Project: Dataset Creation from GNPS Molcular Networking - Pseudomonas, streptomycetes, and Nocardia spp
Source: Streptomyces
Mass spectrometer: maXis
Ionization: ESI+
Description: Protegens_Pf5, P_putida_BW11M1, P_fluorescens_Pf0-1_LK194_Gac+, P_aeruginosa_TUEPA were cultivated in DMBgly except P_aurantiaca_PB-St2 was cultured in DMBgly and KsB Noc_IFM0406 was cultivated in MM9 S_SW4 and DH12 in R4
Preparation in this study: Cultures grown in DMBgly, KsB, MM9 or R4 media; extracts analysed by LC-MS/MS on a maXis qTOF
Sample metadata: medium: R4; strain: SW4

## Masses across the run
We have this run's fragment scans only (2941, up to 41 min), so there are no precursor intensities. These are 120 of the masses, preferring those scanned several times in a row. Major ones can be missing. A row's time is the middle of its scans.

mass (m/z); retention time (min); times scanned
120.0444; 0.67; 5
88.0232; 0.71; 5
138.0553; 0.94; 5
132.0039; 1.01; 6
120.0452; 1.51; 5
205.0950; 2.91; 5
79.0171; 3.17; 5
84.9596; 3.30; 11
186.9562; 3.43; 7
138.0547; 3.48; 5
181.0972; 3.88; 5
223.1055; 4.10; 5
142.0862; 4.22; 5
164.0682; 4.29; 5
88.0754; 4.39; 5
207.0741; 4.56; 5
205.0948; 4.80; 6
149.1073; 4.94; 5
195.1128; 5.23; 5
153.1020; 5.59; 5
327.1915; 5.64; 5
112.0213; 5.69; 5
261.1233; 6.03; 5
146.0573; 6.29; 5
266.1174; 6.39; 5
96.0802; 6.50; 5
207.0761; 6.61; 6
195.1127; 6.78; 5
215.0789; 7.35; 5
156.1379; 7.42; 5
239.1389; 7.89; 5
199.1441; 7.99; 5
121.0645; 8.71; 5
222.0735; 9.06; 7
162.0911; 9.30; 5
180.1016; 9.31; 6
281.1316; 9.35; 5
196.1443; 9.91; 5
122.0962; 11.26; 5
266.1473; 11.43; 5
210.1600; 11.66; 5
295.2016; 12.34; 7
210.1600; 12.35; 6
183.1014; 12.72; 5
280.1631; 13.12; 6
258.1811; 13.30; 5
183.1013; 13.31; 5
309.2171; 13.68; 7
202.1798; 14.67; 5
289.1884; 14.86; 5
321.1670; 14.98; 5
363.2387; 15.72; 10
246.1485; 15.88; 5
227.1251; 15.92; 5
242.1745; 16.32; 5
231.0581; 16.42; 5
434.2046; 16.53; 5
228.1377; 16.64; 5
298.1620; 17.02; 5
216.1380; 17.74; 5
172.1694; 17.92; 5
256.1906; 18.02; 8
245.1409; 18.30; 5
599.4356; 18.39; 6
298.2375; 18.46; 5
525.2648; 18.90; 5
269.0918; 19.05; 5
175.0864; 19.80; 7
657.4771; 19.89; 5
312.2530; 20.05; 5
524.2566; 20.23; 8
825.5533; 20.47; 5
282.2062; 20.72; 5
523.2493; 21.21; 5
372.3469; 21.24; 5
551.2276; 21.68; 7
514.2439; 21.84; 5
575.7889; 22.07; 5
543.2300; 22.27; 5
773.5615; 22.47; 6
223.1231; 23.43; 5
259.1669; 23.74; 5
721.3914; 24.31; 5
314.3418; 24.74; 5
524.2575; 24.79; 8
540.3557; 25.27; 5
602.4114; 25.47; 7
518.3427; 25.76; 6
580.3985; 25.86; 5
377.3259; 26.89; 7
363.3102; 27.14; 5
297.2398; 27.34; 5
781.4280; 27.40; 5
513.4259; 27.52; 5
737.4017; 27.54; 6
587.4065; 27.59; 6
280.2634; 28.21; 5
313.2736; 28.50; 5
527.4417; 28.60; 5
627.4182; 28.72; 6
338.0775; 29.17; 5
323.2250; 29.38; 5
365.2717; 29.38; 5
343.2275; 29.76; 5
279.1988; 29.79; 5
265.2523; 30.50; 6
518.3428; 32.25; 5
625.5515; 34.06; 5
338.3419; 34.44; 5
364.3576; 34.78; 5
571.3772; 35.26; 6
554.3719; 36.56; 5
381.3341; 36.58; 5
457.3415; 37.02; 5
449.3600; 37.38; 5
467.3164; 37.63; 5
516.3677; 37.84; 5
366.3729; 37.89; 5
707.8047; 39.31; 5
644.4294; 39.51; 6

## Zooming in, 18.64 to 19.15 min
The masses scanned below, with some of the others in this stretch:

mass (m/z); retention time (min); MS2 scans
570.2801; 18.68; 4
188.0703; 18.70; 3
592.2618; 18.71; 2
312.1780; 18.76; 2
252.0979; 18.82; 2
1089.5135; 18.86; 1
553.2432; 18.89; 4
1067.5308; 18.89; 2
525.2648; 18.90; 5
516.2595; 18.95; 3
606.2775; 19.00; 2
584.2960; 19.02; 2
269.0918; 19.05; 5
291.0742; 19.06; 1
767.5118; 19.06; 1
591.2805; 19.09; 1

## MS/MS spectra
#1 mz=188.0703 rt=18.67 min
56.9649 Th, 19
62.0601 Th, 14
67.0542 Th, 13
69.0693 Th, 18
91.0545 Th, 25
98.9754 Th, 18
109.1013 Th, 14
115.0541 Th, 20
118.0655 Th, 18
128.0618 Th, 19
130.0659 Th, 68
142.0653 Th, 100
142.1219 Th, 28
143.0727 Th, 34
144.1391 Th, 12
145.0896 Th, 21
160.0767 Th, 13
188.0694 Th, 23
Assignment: Composition C11H10NO2+; not identified further.
Peak assignments: 67.0542 = C5H7+; 91.0545 = C7H7+ loss of C4H3NO2; 115.0541 = C9H7+ loss of C2H3NO2; 118.0655 = C8H8N+ loss of C3H2O2; 128.0618 = C10H8+•; 130.0659 = C9H8N+ loss of C2H2O2; 142.0653 = C10H8N+ loss of CH2O2; 143.0727 = C10H9N+•; 160.0767 = C10H10NO+ loss of CO; 188.0694 = precursor

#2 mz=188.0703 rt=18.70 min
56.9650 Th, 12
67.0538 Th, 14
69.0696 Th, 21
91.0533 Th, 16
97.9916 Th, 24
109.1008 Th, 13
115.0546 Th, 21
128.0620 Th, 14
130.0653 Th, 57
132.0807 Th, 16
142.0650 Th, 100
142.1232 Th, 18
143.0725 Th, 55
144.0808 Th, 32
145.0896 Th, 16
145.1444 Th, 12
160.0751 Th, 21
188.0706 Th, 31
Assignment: Composition C11H10NO2+; not identified further.
Peak assignments: 67.0538 = C5H7+; 115.0546 = C9H7+ loss of C2H3NO2; 128.0620 = C10H8+•; 130.0653 = C9H8N+ loss of C2H2O2; 132.0807 = C9H10N+ loss of C2O2; 142.0650 = C10H8N+ loss of CH2O2; 143.0725 = C10H9N+•; 144.0808 = C10H10N+ loss of CO2; 160.0751 = C10H10NO+ loss of CO; 188.0706 = precursor

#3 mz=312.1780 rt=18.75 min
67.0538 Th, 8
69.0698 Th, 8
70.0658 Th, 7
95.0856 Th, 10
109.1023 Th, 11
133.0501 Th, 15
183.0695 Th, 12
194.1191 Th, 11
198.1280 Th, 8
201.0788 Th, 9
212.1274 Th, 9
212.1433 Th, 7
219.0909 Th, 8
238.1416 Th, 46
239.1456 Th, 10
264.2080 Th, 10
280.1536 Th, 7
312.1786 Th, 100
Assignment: Mass differences fit CH4O to 280.1536. By mass alone: 133.0501 C5H9O4+, 95.0856 C7H11+, 70.0658 C4H8N+, 69.0698 C5H9+, 67.0538 C5H7+. Possible markers: 70.0658 (proline immonium).

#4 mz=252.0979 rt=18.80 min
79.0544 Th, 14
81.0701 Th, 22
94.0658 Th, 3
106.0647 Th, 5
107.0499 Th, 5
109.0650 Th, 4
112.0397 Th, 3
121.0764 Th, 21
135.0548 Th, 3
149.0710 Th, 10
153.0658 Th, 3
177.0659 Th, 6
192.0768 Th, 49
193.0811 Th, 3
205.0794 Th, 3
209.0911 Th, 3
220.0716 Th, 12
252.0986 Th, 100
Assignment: Ion C11H14N3O4+, likely [M+H]+ of C11H13N3O4; structure open.
Peak assignments: 79.0544 = C6H7+; 81.0701 = C6H9+; 94.0658 = C6H8N+; 106.0647 = C7H8N+; 107.0499 = C7H7O+; 109.0650 = C7H9O+; 112.0397 = C5H6NO2+; 121.0764 = C7H9N2+; 135.0548 = C7H7N2O+; 149.0710 = C8H9N2O+; 153.0658 = C7H9N2O2+ loss of C4H5NO2; 177.0659 = C9H9N2O2+ loss of C2H5NO2; 192.0768 = C9H10N3O2+ loss of C2H4O2; 220.0716 = C10H10N3O3+ loss of CH4O; 252.0986 = precursor

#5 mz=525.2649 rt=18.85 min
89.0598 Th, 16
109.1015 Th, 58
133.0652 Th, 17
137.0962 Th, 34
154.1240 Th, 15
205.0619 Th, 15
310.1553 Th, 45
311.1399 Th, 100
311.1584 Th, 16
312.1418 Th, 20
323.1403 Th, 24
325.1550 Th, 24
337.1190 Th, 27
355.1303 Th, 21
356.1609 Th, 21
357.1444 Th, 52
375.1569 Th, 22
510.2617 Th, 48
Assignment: By mass alone: 137.0962 C9H13O+, 109.1015 C8H13+, 89.0598 C4H9O2+. Possible markers: 89.0598 (polyethylene glycol unit).

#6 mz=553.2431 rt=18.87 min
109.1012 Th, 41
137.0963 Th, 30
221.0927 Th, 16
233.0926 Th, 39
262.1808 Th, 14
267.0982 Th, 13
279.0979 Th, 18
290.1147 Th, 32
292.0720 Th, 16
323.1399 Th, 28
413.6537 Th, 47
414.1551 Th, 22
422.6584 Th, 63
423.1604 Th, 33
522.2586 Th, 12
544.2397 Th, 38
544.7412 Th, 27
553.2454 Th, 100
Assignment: By mass alone: 137.0963 C9H13O+, 109.1012 C8H13+.

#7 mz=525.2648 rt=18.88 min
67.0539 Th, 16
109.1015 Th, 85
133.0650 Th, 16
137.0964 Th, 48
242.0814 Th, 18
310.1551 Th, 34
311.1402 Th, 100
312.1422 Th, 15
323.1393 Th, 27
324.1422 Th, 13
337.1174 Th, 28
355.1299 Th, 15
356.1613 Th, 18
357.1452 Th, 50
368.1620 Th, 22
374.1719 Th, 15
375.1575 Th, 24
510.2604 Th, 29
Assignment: By mass alone: 137.0964 C9H13O+, 109.1015 C8H13+, 67.0539 C5H7+.

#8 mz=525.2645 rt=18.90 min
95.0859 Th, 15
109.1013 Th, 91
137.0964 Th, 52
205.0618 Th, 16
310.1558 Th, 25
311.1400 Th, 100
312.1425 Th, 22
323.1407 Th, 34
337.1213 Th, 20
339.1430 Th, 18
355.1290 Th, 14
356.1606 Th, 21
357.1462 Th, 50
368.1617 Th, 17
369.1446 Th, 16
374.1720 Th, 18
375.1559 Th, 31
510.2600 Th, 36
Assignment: By mass alone: 137.0964 C9H13O+, 109.1013 C8H13+, 95.0859 C7H11+.

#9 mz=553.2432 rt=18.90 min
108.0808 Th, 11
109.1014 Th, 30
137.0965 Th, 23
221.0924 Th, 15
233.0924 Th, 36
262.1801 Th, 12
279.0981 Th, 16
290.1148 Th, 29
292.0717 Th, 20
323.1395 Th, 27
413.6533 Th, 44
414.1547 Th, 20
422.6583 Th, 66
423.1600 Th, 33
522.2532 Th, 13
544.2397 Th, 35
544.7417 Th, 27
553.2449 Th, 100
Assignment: By mass alone: 137.0965 C9H13O+, 109.1014 C8H13+, 108.0808 C7H10N+.

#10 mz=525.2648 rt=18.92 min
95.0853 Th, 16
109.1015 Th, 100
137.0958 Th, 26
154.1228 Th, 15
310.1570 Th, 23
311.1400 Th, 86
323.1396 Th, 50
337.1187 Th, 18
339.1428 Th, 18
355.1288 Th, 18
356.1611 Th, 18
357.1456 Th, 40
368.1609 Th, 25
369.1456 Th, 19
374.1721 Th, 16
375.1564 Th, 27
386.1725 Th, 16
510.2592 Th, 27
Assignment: By mass alone: 154.1228 C9H16NO+, 109.1015 C8H13+, 95.0853 C7H11+.

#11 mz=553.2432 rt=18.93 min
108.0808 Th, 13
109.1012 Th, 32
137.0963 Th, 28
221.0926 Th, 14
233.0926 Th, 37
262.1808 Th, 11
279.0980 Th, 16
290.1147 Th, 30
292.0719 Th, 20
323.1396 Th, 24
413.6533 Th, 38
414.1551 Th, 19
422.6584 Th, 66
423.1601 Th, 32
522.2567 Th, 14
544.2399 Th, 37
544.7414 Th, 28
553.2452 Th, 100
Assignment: By mass alone: 137.0963 C9H13O+, 109.1012 C8H13+, 108.0808 C7H10N+.

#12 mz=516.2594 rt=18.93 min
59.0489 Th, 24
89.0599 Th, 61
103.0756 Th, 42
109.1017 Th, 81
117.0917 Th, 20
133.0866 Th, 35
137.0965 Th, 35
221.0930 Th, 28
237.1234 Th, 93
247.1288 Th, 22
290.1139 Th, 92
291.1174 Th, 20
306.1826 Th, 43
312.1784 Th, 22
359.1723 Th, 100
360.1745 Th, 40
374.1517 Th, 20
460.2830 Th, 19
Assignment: By mass alone: 137.0965 C9H13O+, 133.0866 C6H13O3+, 117.0917 C6H13O2+, 109.1017 C8H13+, 103.0756 C5H11O2+, 89.0599 C4H9O2+, 59.0489 C3H7O+. Possible markers: 133.0866 (polyethylene glycol unit), 89.0599 (polyethylene glycol unit).

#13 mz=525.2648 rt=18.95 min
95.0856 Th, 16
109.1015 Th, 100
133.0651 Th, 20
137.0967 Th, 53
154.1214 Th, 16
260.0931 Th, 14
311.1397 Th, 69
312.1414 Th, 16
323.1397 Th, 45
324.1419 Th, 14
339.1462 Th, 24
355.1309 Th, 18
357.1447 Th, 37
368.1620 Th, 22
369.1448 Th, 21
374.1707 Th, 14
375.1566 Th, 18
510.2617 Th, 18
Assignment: By mass alone: 137.0967 C9H13O+, 109.1015 C8H13+, 95.0856 C7H11+.

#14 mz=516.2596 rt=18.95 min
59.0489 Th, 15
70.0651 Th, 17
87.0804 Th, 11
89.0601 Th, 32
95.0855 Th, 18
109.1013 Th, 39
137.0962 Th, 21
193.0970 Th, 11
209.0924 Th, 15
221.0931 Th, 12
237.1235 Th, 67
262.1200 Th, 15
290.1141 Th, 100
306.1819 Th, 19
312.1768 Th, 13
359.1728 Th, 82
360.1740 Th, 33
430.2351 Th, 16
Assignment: By mass alone: 137.0962 C9H13O+, 109.1013 C8H13+, 95.0855 C7H11+, 89.0601 C4H9O2+, 87.0804 C5H11O+, 70.0651 C4H8N+, 59.0489 C3H7O+. Possible markers: 89.0601 (polyethylene glycol unit), 70.0651 (proline immonium).

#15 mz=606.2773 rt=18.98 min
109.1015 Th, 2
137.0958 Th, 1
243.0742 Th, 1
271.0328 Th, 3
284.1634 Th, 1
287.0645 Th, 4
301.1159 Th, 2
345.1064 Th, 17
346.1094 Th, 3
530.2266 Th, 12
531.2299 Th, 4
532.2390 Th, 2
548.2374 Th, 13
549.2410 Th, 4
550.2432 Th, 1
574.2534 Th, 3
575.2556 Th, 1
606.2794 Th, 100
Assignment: Ion C31H41N3NaO8+, likely [M+Na]+ of C31H41N3O8; structure open.
Peak assignments: 109.1015 = C8H13+; 137.0958 = C9H13O+; 243.0742 = C11H12N2NaO3+; 271.0328 = C11H8N2NaO5+; 284.1634 = C16H23NNaO2+; 287.0645 = C12H12N2NaO5+; 301.1159 = C14H18N2NaO4+; 345.1064 = C15H18N2NaO6+; 530.2266 = C28H33N3NaO6+ loss of C3H8O2; 548.2374 = C28H35N3NaO7+ loss of C3H6O; 574.2534 = C30H37N3NaO7+ loss of CH4O; 606.2794 = precursor

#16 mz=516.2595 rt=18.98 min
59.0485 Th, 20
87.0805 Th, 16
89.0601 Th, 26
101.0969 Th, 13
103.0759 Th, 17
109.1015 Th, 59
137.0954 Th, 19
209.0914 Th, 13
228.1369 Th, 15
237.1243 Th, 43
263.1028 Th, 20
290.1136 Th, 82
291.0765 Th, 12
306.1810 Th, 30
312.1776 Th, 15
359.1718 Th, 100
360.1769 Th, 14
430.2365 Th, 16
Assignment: By mass alone: 109.1015 C8H13+, 103.0759 C5H11O2+, 89.0601 C4H9O2+, 87.0805 C5H11O+. Possible markers: 89.0601 (polyethylene glycol unit).

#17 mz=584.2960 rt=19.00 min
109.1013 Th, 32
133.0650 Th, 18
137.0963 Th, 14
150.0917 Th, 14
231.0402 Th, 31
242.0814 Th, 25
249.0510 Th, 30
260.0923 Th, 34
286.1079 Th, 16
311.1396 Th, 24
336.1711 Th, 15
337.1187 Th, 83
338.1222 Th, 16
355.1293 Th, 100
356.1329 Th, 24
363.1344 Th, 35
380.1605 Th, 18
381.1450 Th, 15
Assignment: Elutes with scan 15, and the two masses fit one molecule, C31H41N3O8, as [M+Na]+ there and [M+H]+ here. So this ion is probably C31H42N3O8+.
Peak assignments: 109.1013 = C8H13+; 133.0650 = C9H9O+; 137.0963 = C9H13O+; 150.0917 = C9H12NO+; 231.0402 = C11H7N2O4+; 242.0814 = C14H12NO3+; 249.0510 = C11H9N2O5+; 260.0923 = C14H14NO4+; 286.1079 = C16H16NO4+; 311.1396 = C18H19N2O3+; 336.1711 = C20H22N3O2+; 337.1187 = C19H17N2O4+; 355.1293 = C19H19N2O5+; 363.1344 = C21H19N2O4+; 380.1605 = C21H22N3O4+; 381.1450 = C21H21N2O5+

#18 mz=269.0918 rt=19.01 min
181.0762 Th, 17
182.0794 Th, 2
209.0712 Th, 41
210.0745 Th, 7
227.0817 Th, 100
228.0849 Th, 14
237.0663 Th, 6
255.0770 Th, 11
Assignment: Composition C15H13N2O3+; not identified further. Class: Harmala alkaloids.
Peak assignments: 181.0762 = C12H9N2+ loss of C3H4O3; 209.0712 = C13H9N2O+ loss of C2H4O2; 227.0817 = C13H11N2O2+ loss of C2H2O; 237.0663 = C14H9N2O2+ loss of CH4O; 255.0770 = C14H11N2O3+ loss of CH2

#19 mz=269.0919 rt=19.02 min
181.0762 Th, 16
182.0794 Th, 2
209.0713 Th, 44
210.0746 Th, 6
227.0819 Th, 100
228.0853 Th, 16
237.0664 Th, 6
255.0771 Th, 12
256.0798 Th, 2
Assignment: Ion C15H13N2O3+, likely [M+H]+ of C15H12N2O3; structure open. Class: Harmala alkaloids.
Peak assignments: 181.0762 = C12H9N2+ loss of C3H4O3; 209.0713 = C13H9N2O+ loss of C2H4O2; 227.0819 = C13H11N2O2+ loss of C2H2O; 237.0664 = C14H9N2O2+ loss of CH4O; 255.0771 = C14H11N2O3+ loss of CH2
Chance of each structure for C15H12N2O3 [M+H]+: COC(=O)c1cc2c([nH]c3ccccc32)c(C(C)=O)n1, p=0.14; COC(=O)c1cc2c([nH]c3ccccc32)c(C=CO)n1 (in silico), p=0.09; COC(=O)c1nc(C=O)c2[nH]c3ccccc3c2c1C, p=0.06; something else, p=0.71

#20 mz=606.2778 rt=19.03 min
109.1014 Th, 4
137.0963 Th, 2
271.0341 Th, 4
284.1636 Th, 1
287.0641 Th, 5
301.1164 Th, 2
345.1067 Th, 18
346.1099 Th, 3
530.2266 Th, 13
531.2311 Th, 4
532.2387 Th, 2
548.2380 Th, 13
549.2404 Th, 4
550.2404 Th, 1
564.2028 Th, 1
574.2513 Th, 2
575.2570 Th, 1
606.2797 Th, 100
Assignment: Ion C31H41N3NaO8+, likely [M+Na]+ of C31H41N3O8; structure open.
Peak assignments: 109.1014 = C8H13+; 137.0963 = C9H13O+; 284.1636 = C16H23NNaO2+; 287.0641 = C12H12N2NaO5+; 301.1164 = C14H18N2NaO4+; 345.1067 = C15H18N2NaO6+; 530.2266 = C28H33N3NaO6+ loss of C3H8O2; 574.2513 = C30H37N3NaO7+ loss of CH4O; 606.2797 = precursor

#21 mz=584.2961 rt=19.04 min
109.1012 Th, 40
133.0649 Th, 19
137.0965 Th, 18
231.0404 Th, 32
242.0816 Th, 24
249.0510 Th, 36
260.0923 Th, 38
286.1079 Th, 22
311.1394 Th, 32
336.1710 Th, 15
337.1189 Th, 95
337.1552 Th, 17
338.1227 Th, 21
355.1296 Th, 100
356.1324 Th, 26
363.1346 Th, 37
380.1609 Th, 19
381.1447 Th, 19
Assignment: Elutes with scan 15, and together they fit one molecule, C31H41N3O8, as [M+Na]+ there and [M+H]+ here. The ion is then C31H42N3O8+.
Peak assignments: 109.1012 = C8H13+; 133.0649 = C9H9O+; 137.0965 = C9H13O+; 231.0404 = C11H7N2O4+; 242.0816 = C14H12NO3+; 249.0510 = C11H9N2O5+; 260.0923 = C14H14NO4+; 286.1079 = C16H16NO4+; 311.1394 = C18H19N2O3+; 336.1710 = C20H22N3O2+; 337.1189 = C19H17N2O4+; 337.1552 = C20H21N2O3+; 355.1296 = C19H19N2O5+; 363.1346 = C21H19N2O4+; 380.1609 = C21H22N3O4+; 381.1447 = C21H21N2O5+

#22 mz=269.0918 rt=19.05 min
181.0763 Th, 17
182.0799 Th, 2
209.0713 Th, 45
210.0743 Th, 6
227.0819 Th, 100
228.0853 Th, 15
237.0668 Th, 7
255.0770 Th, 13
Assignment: Ion C15H13N2O3+, likely [M+H]+ of C15H12N2O3; structure open. Class: Harmala alkaloids.
Peak assignments: 181.0763 = C12H9N2+ loss of C3H4O3; 209.0713 = C13H9N2O+ loss of C2H4O2; 227.0819 = C13H11N2O2+ loss of C2H2O; 237.0668 = C14H9N2O2+ loss of CH4O; 255.0770 = C14H11N2O3+ loss of CH2
Chance of each structure for C15H12N2O3 [M+H]+: COC(=O)c1cc2c([nH]c3ccccc32)c(C(C)=O)n1, p=0.14; COC(=O)c1cc2c([nH]c3ccccc32)c(C=CO)n1 (in silico), p=0.09; COC(=O)c1nc(C=O)c2[nH]c3ccccc3c2c1C, p=0.06; something else, p=0.71

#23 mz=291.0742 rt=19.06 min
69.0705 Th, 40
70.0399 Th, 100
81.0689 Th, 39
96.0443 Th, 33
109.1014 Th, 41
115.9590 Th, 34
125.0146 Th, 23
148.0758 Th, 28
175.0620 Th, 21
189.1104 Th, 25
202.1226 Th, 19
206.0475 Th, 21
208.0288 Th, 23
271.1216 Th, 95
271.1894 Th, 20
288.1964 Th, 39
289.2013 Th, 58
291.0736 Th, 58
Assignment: Comes out with scan 19, and the two masses fit one molecule, C15H12N2O3, as [M+H]+ there and [M+Na]+ here. That would make the ion C15H12N2NaO3+.

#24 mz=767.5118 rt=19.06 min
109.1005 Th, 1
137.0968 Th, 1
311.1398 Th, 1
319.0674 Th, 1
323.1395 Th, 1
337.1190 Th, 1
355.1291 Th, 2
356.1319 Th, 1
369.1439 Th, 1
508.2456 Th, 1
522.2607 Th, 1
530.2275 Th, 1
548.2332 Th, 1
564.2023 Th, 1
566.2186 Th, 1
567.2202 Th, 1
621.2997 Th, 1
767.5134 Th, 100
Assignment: By mass alone: 137.0968 C9H13O+.

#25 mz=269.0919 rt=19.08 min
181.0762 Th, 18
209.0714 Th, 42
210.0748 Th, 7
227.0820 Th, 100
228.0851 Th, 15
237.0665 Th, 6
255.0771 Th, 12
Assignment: Ion C15H13N2O3+, likely [M+H]+ of C15H12N2O3; structure open. Class: Harmala alkaloids.
Peak assignments: 181.0762 = C12H9N2+ loss of C3H4O3; 209.0714 = C13H9N2O+ loss of C2H4O2; 227.0820 = C13H11N2O2+ loss of C2H2O; 237.0665 = C14H9N2O2+ loss of CH4O; 255.0771 = C14H11N2O3+ loss of CH2
Chance of each structure for C15H12N2O3 [M+H]+: COC(=O)c1cc2c([nH]c3ccccc32)c(C(C)=O)n1, p=0.14; COC(=O)c1cc2c([nH]c3ccccc32)c(C=CO)n1 (in silico), p=0.09; COC(=O)c1nc(C=O)c2[nH]c3ccccc3c2c1C, p=0.06; something else, p=0.71

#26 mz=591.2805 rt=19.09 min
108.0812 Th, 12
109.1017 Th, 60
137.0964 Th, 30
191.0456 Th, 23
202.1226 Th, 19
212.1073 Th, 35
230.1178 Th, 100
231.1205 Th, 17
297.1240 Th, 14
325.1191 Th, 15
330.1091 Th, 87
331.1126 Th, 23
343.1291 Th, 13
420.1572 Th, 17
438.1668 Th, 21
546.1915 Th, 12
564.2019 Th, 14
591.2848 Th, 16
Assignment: Tentative formulas, best first: C32H39N4O7+, score 0.20. By mass alone: 137.0964 C9H13O+, 109.1017 C8H13+, 108.0812 C7H10N+.

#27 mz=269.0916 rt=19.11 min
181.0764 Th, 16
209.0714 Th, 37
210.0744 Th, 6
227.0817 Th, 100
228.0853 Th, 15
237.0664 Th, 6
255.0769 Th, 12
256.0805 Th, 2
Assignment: Ion C15H13N2O3+, likely [M+H]+ of C15H12N2O3; structure open. Class: Harmala alkaloids.
Peak assignments: 181.0764 = C12H9N2+ loss of C3H4O3; 209.0714 = C13H9N2O+ loss of C2H4O2; 227.0817 = C13H11N2O2+ loss of C2H2O; 237.0664 = C14H9N2O2+ loss of CH4O; 255.0769 = C14H11N2O3+ loss of CH2
Chance of each structure for C15H12N2O3 [M+H]+: COC(=O)c1cc2c([nH]c3ccccc32)c(C(C)=O)n1, p=0.14; COC(=O)c1cc2c([nH]c3ccccc32)c(C=CO)n1 (in silico), p=0.09; COC(=O)c1nc(C=O)c2[nH]c3ccccc3c2c1C, p=0.06; something else, p=0.71

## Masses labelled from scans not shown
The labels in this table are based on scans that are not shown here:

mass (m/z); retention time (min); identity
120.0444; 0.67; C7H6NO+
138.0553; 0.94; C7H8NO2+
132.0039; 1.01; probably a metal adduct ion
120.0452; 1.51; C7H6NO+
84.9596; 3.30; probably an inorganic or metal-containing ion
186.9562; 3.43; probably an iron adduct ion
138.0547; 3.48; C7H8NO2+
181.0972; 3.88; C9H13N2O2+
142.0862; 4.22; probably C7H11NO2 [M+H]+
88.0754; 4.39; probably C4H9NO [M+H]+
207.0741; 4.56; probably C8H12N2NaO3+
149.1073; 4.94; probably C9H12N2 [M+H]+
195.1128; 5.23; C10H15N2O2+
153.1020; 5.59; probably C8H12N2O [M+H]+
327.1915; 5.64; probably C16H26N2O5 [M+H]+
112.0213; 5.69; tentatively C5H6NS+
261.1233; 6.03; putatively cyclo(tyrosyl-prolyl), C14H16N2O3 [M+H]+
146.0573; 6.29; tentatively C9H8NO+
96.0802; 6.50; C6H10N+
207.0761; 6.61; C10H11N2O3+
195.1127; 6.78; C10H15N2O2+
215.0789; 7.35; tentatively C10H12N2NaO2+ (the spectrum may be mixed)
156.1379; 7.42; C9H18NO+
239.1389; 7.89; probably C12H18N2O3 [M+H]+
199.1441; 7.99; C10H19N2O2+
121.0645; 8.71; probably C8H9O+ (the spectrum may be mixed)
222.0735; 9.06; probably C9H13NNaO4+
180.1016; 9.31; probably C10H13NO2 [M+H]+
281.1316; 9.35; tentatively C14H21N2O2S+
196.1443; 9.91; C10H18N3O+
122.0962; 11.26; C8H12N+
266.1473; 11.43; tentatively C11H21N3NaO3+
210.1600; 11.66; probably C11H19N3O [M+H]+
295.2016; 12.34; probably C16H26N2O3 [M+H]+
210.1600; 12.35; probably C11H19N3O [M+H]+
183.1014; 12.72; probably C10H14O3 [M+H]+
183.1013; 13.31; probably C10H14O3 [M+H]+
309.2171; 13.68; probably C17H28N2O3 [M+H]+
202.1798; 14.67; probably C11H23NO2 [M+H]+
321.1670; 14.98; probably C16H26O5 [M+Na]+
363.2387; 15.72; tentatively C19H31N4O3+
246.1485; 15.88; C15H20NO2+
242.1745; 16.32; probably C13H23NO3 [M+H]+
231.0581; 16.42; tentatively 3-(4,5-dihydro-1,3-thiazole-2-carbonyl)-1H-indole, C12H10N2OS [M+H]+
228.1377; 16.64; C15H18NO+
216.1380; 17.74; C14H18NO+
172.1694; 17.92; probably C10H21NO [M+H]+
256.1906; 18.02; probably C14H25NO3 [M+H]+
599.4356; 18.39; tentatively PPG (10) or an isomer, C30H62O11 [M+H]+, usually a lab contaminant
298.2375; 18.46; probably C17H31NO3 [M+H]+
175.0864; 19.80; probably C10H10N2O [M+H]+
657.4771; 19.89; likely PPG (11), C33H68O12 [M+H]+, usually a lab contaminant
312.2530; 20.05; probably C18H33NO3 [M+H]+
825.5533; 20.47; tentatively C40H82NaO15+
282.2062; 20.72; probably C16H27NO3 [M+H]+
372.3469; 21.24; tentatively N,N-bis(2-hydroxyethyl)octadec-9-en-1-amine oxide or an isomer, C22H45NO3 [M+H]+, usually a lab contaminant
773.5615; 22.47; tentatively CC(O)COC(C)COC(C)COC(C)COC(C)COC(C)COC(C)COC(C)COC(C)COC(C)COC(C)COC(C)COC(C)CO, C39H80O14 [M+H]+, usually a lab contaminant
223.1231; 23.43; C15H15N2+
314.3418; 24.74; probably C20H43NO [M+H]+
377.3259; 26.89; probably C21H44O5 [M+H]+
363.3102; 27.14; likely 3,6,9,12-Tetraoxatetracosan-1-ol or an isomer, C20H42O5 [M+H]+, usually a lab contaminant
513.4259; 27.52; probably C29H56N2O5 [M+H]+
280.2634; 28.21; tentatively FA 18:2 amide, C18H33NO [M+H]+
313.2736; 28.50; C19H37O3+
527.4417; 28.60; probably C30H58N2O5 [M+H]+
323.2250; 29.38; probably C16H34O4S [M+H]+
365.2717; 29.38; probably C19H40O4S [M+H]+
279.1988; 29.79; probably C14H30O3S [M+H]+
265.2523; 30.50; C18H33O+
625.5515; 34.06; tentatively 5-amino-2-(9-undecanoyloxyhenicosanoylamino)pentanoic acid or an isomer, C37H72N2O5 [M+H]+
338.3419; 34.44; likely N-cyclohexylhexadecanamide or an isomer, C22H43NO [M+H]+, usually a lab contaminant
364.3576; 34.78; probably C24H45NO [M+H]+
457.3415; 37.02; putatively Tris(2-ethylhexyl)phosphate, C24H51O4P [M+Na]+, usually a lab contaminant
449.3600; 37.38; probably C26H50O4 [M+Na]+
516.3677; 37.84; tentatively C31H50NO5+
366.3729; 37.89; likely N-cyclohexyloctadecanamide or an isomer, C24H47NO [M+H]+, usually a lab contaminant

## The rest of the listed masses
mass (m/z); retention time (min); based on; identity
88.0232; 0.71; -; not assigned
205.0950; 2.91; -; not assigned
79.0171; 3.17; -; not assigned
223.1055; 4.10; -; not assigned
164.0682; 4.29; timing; probably [M+Na]+ of the molecule that gives 142.0862 (C7H11NO2)
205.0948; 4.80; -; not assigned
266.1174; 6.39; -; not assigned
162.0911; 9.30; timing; probably [M+H-H2O]+ of the molecule that gives 180.1016 (C10H13NO2)
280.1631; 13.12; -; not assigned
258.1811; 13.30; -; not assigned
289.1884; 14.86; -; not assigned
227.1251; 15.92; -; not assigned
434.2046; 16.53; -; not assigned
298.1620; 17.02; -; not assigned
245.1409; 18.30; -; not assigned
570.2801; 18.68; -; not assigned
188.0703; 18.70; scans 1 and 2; C11H10NO2+
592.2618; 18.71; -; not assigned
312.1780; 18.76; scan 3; not assigned
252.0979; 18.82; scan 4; probably C11H13N3O4 [M+H]+
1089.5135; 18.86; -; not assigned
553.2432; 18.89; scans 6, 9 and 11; not assigned
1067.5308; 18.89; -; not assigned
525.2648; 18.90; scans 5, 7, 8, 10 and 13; not assigned
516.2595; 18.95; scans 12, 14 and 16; not assigned
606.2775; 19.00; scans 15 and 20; probably C31H41N3O8 [M+Na]+
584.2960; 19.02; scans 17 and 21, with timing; probably [M+H]+ of the molecule that gives 606.2775 (C31H41N3O8)
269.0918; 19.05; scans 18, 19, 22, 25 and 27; probably C15H12N2O3 [M+H]+
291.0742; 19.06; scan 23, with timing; probably [M+Na]+ of the molecule that gives 269.0918 (C15H12N2O3)
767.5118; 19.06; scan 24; not assigned
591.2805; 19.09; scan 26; not assigned
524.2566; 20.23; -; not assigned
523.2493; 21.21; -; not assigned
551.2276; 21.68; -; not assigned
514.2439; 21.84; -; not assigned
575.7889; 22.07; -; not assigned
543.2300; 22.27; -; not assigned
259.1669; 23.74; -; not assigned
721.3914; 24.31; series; likely an ethoxylated polymer, in a series with steps of C2H4O
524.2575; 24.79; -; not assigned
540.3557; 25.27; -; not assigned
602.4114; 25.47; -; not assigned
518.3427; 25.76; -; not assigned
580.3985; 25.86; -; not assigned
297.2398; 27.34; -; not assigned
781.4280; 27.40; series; likely an ethoxylated polymer, in a series with steps of C2H4O
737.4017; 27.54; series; likely an ethoxylated polymer, in a series with steps of C2H4O
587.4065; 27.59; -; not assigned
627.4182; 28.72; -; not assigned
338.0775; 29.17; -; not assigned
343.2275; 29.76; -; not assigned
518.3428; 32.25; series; likely an ethoxylated polymer, in a series with steps of C2H4O
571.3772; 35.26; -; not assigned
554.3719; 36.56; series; likely an ethoxylated polymer, in a series with steps of C2H4O
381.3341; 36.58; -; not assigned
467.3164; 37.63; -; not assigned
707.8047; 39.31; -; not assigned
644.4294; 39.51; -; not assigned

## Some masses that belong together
- At 4.22 min, 2 masses probably come from one molecule, C7H11NO2: 142.0862 [M+H]+ and 164.0682 [M+Na]+.
- At 9.31 min, 2 masses probably come from one molecule, C10H13NO2: 180.1016 [M+H]+ and 162.0911 [M+H-H2O]+.
- At 19.00 min, 2 masses probably come from one molecule, C31H41N3O8: 606.2775 [M+Na]+ and 584.2960 [M+H]+.
- At 19.05 min, 2 masses probably come from one molecule, C15H12N2O3: 269.0918 [M+H]+ and 291.0742 [M+Na]+.